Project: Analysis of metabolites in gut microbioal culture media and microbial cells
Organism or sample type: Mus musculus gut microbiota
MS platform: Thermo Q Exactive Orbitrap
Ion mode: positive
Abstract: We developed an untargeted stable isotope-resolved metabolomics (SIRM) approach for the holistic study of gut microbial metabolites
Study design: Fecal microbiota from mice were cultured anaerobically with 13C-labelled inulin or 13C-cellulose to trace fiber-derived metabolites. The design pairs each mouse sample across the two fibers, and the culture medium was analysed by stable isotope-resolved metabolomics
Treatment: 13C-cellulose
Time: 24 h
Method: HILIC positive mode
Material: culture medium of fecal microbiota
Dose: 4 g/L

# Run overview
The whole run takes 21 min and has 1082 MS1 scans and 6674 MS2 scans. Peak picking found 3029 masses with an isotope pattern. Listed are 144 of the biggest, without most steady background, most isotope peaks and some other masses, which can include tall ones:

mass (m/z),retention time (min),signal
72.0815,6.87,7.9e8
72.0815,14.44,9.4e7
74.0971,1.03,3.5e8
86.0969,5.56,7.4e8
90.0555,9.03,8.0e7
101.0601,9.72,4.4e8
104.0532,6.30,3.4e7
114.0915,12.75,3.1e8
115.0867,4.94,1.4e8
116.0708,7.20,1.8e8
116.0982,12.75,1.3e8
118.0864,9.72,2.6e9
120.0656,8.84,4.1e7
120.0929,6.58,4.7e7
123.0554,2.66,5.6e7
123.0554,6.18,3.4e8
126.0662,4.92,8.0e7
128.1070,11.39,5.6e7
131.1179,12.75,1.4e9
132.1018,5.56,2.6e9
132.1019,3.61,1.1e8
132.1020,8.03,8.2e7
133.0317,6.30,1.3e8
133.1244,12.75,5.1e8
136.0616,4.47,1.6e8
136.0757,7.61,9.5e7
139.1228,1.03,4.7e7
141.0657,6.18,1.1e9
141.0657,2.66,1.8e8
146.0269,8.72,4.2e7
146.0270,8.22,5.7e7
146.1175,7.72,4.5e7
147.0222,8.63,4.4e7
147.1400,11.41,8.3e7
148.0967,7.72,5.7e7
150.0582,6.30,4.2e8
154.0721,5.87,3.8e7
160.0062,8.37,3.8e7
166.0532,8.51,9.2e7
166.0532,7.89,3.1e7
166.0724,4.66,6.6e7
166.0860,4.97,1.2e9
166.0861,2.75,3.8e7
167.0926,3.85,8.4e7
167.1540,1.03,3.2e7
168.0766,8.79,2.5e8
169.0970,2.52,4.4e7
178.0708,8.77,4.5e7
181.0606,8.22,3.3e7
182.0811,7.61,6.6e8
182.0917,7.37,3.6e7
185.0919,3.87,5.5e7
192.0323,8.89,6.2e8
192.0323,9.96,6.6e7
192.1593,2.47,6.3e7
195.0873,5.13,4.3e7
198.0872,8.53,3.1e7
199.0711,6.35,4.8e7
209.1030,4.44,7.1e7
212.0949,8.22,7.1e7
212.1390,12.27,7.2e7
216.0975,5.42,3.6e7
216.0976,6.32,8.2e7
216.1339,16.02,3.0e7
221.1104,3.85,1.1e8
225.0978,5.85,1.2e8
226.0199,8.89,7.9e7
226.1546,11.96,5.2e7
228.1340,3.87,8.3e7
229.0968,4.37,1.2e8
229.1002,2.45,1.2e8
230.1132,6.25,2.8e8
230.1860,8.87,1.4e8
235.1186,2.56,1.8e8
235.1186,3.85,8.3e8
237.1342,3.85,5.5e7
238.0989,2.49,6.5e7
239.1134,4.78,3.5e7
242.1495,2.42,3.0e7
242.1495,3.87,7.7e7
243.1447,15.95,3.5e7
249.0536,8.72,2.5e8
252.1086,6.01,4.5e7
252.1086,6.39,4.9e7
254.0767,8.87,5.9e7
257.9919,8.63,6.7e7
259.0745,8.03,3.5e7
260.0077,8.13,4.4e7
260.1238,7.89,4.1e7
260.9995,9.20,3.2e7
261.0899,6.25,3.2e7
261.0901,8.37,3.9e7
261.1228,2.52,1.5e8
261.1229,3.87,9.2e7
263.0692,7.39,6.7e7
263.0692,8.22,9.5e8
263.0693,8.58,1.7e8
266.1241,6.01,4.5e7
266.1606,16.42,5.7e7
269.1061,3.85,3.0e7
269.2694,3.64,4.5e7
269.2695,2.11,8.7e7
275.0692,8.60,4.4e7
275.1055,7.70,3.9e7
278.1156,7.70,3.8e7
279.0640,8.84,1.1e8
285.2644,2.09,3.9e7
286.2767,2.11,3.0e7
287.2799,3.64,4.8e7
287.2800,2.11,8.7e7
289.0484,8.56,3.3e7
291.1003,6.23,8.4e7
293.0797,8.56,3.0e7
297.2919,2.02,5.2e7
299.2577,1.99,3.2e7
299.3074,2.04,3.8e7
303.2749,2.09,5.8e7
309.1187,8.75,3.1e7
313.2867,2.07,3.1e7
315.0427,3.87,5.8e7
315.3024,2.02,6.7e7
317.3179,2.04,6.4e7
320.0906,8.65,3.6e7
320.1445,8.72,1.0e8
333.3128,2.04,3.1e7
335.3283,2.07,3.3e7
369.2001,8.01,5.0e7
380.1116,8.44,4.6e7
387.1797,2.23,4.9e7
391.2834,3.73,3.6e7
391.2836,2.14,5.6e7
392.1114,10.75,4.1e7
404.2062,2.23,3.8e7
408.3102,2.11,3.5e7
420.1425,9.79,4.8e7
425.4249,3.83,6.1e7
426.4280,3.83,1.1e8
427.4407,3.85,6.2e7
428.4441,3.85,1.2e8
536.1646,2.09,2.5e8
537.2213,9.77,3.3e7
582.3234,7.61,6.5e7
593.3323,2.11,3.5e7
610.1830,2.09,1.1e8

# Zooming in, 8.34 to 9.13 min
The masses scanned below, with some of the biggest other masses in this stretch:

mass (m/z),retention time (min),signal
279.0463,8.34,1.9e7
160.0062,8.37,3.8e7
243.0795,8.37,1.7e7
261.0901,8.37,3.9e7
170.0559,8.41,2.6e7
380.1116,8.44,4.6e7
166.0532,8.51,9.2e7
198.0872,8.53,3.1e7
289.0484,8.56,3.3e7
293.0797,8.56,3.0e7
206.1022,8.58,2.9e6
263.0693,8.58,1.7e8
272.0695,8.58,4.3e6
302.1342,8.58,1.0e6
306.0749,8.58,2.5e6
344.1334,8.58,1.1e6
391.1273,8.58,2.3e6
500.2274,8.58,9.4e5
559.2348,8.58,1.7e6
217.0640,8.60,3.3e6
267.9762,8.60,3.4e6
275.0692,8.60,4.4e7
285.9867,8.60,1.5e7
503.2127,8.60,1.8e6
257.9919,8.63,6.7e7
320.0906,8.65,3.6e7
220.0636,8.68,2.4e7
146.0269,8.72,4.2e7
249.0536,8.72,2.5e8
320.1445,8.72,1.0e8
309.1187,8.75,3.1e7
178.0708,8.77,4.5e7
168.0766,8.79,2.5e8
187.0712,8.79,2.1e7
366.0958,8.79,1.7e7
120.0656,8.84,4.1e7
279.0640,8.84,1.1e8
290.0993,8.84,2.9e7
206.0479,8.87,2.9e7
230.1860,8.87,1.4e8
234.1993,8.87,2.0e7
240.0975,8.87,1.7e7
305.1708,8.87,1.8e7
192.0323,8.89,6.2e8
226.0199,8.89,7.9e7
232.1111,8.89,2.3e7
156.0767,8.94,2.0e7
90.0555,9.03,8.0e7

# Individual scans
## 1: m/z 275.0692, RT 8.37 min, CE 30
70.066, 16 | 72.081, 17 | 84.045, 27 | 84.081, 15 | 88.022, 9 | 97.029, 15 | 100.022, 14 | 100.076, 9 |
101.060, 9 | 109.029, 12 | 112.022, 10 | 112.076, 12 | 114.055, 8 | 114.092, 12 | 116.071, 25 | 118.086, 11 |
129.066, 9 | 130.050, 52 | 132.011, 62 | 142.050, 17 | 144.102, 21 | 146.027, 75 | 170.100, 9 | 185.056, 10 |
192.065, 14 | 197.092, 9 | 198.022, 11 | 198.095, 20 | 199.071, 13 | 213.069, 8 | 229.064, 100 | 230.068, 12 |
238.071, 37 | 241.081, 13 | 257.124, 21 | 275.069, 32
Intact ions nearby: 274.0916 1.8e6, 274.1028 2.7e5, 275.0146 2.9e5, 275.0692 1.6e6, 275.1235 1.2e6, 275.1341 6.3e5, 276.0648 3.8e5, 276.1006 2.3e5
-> Tentative composition C10H15N2O5S+. Likely class: Carboxylic acids and derivatives. This scan alone may not settle the call. The spectrum may be mixed.
Peak formulas, by exact mass: 275.069 = precursor; 241.081 = C10H13N2O5+; 229.064 = C9H13N2O3S+; 213.069 = C9H13N2O2S+; 199.071 = C8H11N2O4+; 198.022 = C8H8NO3S+; 197.092 = C9H13N2O3+; 192.065 = C10H10NO3+; 185.056 = C7H9N2O4+; 146.027 = C5H8NO2S+; 144.102 = C7H14NO2+; 142.050 = C6H8NO3+; 132.011 = C4H6NO2S+; 130.050 = C5H8NO3+; 129.066 = C5H9N2O2+; 118.086 = C5H12NO2+; 116.071 = C5H10NO2+; 114.092 = C6H12NO+; 114.055 = C5H8NO2+; 112.076 = C6H10NO+; 112.022 = C5H6NS+; 109.029 = C6H5O2+; 101.060 = C5H9O2+; 100.076 = C5H10NO+; 100.022 = C4H6NS+; 97.029 = C5H5O2+; 88.022 = C3H6NS+; 84.081 = C5H10N+; 84.045 = C4H6NO+; 72.081 = C4H10N+; 70.066 = C4H8N+

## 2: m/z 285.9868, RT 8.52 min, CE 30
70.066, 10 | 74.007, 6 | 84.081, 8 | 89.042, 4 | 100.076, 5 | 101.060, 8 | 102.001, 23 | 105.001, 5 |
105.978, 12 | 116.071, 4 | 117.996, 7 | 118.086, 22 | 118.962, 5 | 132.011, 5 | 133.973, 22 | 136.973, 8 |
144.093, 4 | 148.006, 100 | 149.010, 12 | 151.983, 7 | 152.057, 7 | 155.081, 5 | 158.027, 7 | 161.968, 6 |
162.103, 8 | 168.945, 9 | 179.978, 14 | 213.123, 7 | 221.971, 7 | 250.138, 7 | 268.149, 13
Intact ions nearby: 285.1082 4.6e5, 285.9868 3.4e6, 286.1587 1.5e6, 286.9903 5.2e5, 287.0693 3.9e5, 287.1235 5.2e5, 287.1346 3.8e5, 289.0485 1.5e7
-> Ranked ion formulas (unconfirmed): C9H9N3O2PS2+, score 0.13. Small ions: 84.081 C5H10N+, 70.066 C4H8N+.

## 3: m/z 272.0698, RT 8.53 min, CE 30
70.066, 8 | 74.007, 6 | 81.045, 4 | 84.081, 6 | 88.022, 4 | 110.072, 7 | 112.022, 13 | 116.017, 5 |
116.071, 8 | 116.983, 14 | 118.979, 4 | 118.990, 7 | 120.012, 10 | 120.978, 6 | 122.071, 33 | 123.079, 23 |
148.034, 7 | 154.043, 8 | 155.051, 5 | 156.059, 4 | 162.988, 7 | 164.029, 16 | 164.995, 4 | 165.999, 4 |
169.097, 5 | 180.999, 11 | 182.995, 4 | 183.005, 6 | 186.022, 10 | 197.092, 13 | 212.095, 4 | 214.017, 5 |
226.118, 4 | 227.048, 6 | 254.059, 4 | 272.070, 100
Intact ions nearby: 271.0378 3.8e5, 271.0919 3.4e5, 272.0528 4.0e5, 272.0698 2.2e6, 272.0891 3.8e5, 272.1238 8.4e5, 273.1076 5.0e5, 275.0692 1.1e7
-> Ranked ion formulas (unconfirmed): C10H14N3O4S+, score 0.91. If right, neutral C10H13N3O4S, [M+H]+. Under C10H14N3O4S+: fragment formulas: 254.059 C10H12N3O3S+, 227.048 C9H11N2O3S+, 214.017 C8H8NO4S+, 197.092 C9H13N2O3+, 186.022 C7H8NO3S+, 169.097 C8H13N2O2+, 164.029 C7H6N3S+, 156.059 C6H10N3S+, 154.043 C6H8N3S+, 122.071 C6H8N3+, 120.012 C3H6NO2S+, 116.071 C5H10NO2+, 116.017 C4H6NOS+, 112.022 C5H6NS+, 110.072 C5H8N3+, 88.022 C3H6NS+, 84.081 C5H10N+, 81.045 C4H5N2+, 74.007 C2H4NS+, 70.066 C4H8N+. The spectrum may be mixed.

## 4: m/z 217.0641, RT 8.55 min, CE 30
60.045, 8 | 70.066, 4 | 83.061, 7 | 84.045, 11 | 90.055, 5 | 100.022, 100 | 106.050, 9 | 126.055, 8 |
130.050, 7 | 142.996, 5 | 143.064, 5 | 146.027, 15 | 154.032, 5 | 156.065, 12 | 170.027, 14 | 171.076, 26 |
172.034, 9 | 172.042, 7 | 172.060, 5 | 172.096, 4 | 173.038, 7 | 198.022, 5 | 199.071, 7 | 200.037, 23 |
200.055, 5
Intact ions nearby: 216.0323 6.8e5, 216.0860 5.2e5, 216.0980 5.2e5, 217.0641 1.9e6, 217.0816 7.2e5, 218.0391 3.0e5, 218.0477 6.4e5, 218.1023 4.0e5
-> C8H13N2O3S+; most likely C8H12N2O3S as [M+H]+. No structure assigned.
Peak formulas, by exact mass: 200.037 = C8H10NO3S+; 173.038 = C6H9N2O2S+; 172.042 = C7H10NO2S+; 171.076 = C7H11N2O3+; 170.027 = C7H8NO2S+; 156.065 = C7H10NO3+; 154.032 = C7H8NOS+; 146.027 = C5H8NO2S+; 143.064 = C6H11N2S+; 130.050 = C5H8NO3+; 126.055 = C6H8NO2+; 106.050 = C3H8NO3+; 100.022 = C4H6NS+; 90.055 = C3H8NO2+; 84.045 = C4H6NO+; 83.061 = C4H7N2+; 70.066 = C4H8N+; 60.045 = C2H6NO+

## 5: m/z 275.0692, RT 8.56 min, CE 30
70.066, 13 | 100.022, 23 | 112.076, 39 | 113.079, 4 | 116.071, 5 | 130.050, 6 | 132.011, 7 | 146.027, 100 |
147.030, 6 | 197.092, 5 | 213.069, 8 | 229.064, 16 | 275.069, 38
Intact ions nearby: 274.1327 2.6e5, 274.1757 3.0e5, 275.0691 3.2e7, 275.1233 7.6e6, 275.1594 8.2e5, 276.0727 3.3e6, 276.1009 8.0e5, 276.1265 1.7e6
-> Tentative composition C10H15N2O5S+. Likely class: Carboxylic acids and derivatives.
Peak formulas, by exact mass: 275.069 = precursor; 229.064 = C9H13N2O3S+; 213.069 = C9H13N2O2S+; 197.092 = C9H13N2O3+; 146.027 = C5H8NO2S+; 132.011 = C4H6NO2S+; 130.050 = C5H8NO3+; 116.071 = C5H10NO2+; 112.076 = C6H10NO+; 100.022 = C4H6NS+; 70.066 = C4H8N+

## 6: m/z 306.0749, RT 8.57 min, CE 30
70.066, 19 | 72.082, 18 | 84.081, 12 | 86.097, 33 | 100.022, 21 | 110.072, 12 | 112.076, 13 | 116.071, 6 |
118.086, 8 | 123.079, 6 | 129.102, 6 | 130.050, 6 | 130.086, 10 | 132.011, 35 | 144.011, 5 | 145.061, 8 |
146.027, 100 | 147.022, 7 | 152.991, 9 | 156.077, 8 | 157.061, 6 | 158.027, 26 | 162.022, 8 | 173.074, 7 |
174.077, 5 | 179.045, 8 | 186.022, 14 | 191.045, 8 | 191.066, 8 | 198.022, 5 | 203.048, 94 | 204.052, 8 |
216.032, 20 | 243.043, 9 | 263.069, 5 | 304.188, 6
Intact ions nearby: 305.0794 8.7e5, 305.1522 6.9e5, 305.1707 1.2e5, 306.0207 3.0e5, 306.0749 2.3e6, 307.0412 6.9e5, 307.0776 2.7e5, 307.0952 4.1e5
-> C10H16N3O6S+; most likely C10H15N3O6S as [M+H]+. No structure assigned. Likely class: Carboxylic acids and derivatives.
Peak formulas, by exact mass: 263.069 = C9H15N2O5S+; 243.043 = C9H11N2O4S+; 216.032 = C8H10NO4S+; 203.048 = C7H11N2O3S+; 198.022 = C8H8NO3S+; 191.066 = C6H11N2O5+; 191.045 = C9H7N2O3+; 186.022 = C7H8NO3S+; 179.045 = C8H7N2O3+; 174.077 = C7H12NO4+; 173.074 = C7H13N2OS+; 162.022 = C5H8NO3S+; 158.027 = C6H8NO2S+; 157.061 = C6H9N2O3+; 156.077 = C6H10N3O2+; 147.022 = C4H7N2O2S+; 146.027 = C5H8NO2S+; 145.061 = C5H9N2O3+; 144.011 = C5H6NO2S+; 132.011 = C4H6NO2S+; 130.086 = C6H12NO2+; 130.050 = C5H8NO3+; 129.102 = C6H13N2O+; 118.086 = C5H12NO2+; 116.071 = C5H10NO2+; 112.076 = C6H10NO+; 110.072 = C5H8N3+; 100.022 = C4H6NS+; 86.097 = C5H12N+; 84.081 = C5H10N+; 72.082 = C4H10N+; 70.066 = C4H8N+

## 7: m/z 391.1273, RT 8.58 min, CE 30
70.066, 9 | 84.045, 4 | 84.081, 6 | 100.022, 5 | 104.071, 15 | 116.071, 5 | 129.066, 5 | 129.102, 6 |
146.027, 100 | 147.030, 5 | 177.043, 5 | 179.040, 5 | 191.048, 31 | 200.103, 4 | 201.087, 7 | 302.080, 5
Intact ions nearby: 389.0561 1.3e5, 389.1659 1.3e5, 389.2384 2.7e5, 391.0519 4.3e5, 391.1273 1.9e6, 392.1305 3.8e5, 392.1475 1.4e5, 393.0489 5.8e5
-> Tentative composition C14H23N4O7S+.
Peak formulas, by exact mass: 302.080 = C11H16N3O5S+; 201.087 = C8H13N2O4+; 200.103 = C8H14N3O3+; 191.048 = C6H11N2O3S+; 177.043 = C4H9N4O2S+; 146.027 = C5H8NO2S+; 129.102 = C6H13N2O+; 129.066 = C5H9N2O2+; 116.071 = C5H10NO2+; 104.071 = C4H10NO2+; 100.022 = C4H6NS+; 84.081 = C5H10N+; 84.045 = C4H6NO+; 70.066 = C4H8N+

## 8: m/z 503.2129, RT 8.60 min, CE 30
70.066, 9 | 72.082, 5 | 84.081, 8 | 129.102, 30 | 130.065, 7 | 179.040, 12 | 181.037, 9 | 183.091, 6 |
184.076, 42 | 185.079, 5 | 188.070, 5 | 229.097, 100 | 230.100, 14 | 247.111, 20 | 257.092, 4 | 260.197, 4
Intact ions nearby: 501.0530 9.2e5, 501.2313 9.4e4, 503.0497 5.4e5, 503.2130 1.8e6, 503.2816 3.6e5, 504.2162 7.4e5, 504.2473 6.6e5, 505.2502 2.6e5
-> Small ions: 130.065 C9H8N+, 84.081 C5H10N+, 70.066 C4H8N+.

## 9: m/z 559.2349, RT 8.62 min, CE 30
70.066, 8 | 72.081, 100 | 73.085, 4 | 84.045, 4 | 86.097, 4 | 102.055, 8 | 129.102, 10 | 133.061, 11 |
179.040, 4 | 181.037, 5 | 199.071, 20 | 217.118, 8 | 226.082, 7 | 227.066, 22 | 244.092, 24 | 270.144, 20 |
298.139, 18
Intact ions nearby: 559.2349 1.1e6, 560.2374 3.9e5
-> Small ions: 102.055 C4H8NO2+, 72.081 C4H10N+, 70.066 C4H8N+.

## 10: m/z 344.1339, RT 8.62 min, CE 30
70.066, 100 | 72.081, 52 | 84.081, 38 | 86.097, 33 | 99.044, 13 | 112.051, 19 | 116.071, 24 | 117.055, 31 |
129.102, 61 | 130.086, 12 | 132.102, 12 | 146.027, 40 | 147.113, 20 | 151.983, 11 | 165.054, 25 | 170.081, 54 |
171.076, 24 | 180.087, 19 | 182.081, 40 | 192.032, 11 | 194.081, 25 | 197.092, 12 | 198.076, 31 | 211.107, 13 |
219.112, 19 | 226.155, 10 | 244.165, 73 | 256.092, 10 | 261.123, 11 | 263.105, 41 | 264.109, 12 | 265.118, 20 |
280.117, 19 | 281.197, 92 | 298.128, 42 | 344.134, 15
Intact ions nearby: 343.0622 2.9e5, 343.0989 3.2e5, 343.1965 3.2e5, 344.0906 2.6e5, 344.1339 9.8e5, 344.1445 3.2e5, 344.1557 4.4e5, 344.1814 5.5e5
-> Tentative composition C15H22NO8+. The spectrum may be mixed.
Peak formulas, by exact mass: 344.134 = precursor; 298.128 = C14H20NO6+; 280.117 = C14H18NO5+; 198.076 = C9H12NO4+; 194.081 = C10H12NO3+; 182.081 = C9H12NO3+; 180.087 = C6H14NO5+; 170.081 = C8H12NO3+; 165.054 = C9H9O3+; 151.983 = C2H2NO7+; 132.102 = C6H14NO2+; 130.086 = C6H12NO2+; 117.055 = C5H9O3+; 116.071 = C5H10NO2+; 99.044 = C5H7O2+; 86.097 = C5H12N+; 84.081 = C5H10N+; 72.081 = C4H10N+; 70.066 = C4H8N+

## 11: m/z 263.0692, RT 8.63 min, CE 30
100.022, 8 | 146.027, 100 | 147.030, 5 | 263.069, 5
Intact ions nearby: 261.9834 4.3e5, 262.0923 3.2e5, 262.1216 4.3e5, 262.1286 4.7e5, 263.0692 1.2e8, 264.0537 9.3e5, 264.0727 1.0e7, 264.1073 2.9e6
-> C9H15N2O5S+; most likely C9H14N2O5S as [M+H]+. No structure assigned. Likely class: Carboxylic acids and derivatives.
Peak formulas, by exact mass: 263.069 = precursor; 146.027 = C5H8NO2S+; 100.022 = C4H6NS+
Structure candidates for C9H14N2O5S [M+H]+, most likely first: CC(NC(=O)C1(C)NC(C(=O)O)CS1)C(=O)O (in silico) (0.19); something else (0.81)

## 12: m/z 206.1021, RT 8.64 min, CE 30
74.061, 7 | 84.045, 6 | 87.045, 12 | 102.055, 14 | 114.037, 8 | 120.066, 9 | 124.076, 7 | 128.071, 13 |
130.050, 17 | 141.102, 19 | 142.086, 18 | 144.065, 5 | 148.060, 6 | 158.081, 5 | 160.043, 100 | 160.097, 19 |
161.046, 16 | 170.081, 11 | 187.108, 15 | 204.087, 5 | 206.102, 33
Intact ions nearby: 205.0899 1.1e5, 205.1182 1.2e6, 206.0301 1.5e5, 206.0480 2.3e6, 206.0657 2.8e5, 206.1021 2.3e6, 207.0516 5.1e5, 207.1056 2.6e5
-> C8H16NO5+; most likely C8H15NO5 as [M+H]+. No structure assigned. The spectrum may be mixed.

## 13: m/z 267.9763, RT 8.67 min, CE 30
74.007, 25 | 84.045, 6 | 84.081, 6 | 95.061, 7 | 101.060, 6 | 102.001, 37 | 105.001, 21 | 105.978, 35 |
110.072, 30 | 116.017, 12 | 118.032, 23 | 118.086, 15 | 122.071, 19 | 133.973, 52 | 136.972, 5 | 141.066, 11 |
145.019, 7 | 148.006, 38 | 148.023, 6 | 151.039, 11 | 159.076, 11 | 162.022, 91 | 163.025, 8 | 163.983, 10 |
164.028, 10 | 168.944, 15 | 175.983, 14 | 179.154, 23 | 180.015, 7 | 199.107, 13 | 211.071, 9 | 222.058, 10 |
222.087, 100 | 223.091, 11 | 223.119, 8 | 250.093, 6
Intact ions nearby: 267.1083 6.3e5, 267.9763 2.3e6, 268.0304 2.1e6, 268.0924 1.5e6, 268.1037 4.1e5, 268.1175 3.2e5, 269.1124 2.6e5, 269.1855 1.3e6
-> Small ions: 84.045 C4H6NO+. The spectrum may be mixed.

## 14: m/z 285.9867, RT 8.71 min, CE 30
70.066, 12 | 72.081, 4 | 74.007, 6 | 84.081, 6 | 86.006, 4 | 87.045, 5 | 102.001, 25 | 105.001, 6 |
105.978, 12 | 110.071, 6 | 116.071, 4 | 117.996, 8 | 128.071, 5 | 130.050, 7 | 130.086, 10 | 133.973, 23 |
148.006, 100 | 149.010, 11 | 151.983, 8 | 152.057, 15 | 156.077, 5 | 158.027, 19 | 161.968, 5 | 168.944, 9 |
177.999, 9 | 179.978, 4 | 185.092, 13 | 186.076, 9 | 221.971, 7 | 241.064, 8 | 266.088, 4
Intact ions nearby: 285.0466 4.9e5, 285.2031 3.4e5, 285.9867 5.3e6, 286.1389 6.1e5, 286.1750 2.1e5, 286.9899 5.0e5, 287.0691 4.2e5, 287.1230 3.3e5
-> Ranked ion formulas (unconfirmed): C6H10NO8P2+, score 0.41. Small ions: 130.050 C5H8NO3+, 84.081 C5H10N+, 70.066 C4H8N+.

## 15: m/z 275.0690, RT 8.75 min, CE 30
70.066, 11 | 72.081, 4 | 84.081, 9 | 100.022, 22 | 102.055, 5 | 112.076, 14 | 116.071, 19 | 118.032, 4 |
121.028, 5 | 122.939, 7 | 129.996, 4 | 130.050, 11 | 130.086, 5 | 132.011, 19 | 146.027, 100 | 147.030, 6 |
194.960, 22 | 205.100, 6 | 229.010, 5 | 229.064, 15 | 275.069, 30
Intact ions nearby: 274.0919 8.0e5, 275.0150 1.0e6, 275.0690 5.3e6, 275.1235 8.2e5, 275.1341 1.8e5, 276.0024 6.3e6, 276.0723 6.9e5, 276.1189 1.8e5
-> Tentative composition C10H15N2O5S+. Likely class: Carboxylic acids and derivatives.
Peak formulas, by exact mass: 275.069 = precursor; 229.064 = C9H13N2O3S+; 146.027 = C5H8NO2S+; 132.011 = C4H6NO2S+; 130.086 = C6H12NO2+; 130.050 = C5H8NO3+; 129.996 = C4H4NO2S+; 121.028 = C7H5O2+; 118.032 = C4H8NOS+; 116.071 = C5H10NO2+; 112.076 = C6H10NO+; 102.055 = C4H8NO2+; 100.022 = C4H6NS+; 84.081 = C5H10N+; 72.081 = C4H10N+; 70.066 = C4H8N+

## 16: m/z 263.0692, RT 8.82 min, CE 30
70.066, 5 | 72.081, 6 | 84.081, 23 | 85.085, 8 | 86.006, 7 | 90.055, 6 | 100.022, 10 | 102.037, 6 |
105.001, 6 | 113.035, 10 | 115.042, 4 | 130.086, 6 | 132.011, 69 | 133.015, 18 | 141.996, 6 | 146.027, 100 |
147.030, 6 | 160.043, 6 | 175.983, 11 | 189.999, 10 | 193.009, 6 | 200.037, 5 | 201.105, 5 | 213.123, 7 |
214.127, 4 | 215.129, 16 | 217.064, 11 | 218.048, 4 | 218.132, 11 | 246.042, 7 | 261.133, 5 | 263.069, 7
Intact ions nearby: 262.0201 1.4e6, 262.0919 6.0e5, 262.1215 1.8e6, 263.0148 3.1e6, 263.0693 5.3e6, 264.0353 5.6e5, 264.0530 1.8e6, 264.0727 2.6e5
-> C9H15N2O5S+; most likely C9H14N2O5S as [M+H]+. No structure assigned. Likely class: Carboxylic acids and derivatives.
Peak formulas, by exact mass: 263.069 = precursor; 246.042 = C9H12NO5S+; 218.048 = C8H12NO4S+; 217.064 = C8H13N2O3S+; 200.037 = C8H10NO3S+; 160.043 = C6H10NO2S+; 146.027 = C5H8NO2S+; 141.996 = C5H4NO2S+; 132.011 = C4H6NO2S+; 130.086 = C6H12NO2+; 113.035 = C4H5N2O2+; 105.001 = C3H5O2S+; 102.037 = C4H8NS+; 100.022 = C4H6NS+; 90.055 = C3H8NO2+; 86.006 = C3H4NS+; 84.081 = C5H10N+; 72.081 = C4H10N+; 70.066 = C4H8N+
Structure candidates for C9H14N2O5S [M+H]+, most likely first: CC(NC(=O)C1CSCC(C(=O)O)N1)C(=O)O (in silico) (0.10); something else (0.90)

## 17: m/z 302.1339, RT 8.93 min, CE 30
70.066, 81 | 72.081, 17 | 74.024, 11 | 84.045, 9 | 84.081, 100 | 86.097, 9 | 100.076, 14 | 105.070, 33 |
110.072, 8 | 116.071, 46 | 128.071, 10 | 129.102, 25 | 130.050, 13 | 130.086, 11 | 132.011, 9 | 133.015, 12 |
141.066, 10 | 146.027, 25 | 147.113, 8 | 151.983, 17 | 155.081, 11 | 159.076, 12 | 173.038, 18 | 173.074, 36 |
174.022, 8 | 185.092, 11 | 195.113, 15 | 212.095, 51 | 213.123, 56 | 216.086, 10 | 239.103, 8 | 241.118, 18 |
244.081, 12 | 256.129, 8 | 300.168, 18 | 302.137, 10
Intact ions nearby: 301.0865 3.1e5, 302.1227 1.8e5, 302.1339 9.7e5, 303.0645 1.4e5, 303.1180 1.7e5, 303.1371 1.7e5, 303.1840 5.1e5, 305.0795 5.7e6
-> Ranked ion formulas (unconfirmed): C12H20N3O6+, score 0.83. If right, neutral C12H19N3O6, [M+H]+. Under C12H20N3O6+: assigned ions: 256.129 C11H18N3O4+, 244.081 C10H14NO6+, 241.118 C11H17N2O4+, 239.103 C11H15N2O4+, 216.086 C9H14NO5+, 213.123 C10H17N2O3+, 195.113 C10H15N2O2+, 185.092 C8H13N2O3+, 159.076 C6H11N2O3+, 155.081 C7H11N2O2+, 147.113 C6H15N2O2+, 141.066 C6H9N2O2+, 130.086 C6H12NO2+, 130.050 C5H8NO3+, 129.102 C6H13N2O+, 128.071 C6H10NO2+, 116.071 C5H10NO2+, 110.072 C5H8N3+, 105.070 C8H9+, 100.076 C5H10NO+, 86.097 C5H12N+, 84.081 C5H10N+, 84.045 C4H6NO+, 74.024 C2H4NO2+, 72.081 C4H10N+, 70.066 C4H8N+.

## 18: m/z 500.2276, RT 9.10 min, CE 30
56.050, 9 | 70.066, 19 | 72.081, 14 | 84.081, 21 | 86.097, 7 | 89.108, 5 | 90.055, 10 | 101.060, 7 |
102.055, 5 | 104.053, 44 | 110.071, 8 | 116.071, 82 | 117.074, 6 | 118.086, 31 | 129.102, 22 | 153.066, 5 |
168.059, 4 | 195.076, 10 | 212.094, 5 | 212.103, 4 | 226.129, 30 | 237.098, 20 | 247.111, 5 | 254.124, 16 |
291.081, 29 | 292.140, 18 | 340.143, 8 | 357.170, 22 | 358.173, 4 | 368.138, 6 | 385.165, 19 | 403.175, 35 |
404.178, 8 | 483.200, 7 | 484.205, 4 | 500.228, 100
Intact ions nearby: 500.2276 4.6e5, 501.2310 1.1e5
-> Ranked ion formulas (unconfirmed): C19H38N3O10S+, score 0.14. Small ions: 118.086 C5H12NO2+, 116.071 C5H10NO2+, 102.055 C4H8NO2+, 101.060 C5H9O2+, 90.055 C3H8NO2+, 89.108 C4H13N2+, 86.097 C5H12N+, 84.081 C5H10N+, 72.081 C4H10N+, 70.066 C4H8N+, 56.050 C3H6N+.

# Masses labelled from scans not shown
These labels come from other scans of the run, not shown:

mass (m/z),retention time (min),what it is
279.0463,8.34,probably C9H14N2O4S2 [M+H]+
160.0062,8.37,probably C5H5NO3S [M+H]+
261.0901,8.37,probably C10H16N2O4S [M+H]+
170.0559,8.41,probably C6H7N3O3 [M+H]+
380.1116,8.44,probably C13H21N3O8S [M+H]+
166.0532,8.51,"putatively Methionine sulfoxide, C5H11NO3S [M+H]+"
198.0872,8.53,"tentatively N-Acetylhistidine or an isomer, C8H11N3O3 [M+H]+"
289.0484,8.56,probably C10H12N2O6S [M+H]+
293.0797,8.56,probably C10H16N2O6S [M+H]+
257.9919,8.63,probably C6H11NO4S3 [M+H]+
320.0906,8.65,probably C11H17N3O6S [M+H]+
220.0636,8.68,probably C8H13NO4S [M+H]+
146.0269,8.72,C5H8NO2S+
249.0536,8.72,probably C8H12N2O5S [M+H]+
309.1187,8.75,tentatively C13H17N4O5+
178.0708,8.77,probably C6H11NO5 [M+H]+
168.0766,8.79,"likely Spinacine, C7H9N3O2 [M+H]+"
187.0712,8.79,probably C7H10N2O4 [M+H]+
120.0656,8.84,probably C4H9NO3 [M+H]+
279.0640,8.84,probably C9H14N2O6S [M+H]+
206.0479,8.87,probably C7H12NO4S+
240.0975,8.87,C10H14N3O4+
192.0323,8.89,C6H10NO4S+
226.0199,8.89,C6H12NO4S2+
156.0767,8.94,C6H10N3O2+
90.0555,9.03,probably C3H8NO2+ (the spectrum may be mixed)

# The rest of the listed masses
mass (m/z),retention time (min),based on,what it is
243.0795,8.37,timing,probably [M+H-H2O]+ of the molecule that gives 261.0901 (C10H16N2O4S)
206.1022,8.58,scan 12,probably C8H15NO5 [M+H]+ (the spectrum may be mixed)
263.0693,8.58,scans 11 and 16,probably C9H14N2O5S [M+H]+
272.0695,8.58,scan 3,unknown
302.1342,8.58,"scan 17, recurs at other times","unknown (perhaps background, or a peak's tail)"
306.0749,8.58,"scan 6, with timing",probably [M+NH4]+ of the molecule that gives 289.0484 (C10H12N2O6S)
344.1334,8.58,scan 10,tentatively C15H22NO8+ (the spectrum may be mixed)
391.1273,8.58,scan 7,tentatively C14H23N4O7S+
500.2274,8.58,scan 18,unknown
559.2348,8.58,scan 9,unknown
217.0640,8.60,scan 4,probably C8H12N2O3S [M+H]+
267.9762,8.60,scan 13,unknown
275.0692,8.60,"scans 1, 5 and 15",tentatively C10H15N2O5S+ (the spectrum may be mixed)
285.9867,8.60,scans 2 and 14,unknown
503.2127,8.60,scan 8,unknown
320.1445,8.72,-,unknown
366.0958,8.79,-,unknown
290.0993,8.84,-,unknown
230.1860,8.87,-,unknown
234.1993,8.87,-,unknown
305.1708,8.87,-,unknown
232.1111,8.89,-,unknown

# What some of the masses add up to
- At 8.37 min, 2 masses probably come from one molecule, C10H16N2O4S: 261.0901 [M+H]+ and 243.0795 [M+H-H2O]+.
- At 8.56 min, 2 masses probably come from one molecule, C10H12N2O6S: 289.0484 [M+H]+ and 306.0749 [M+NH4]+.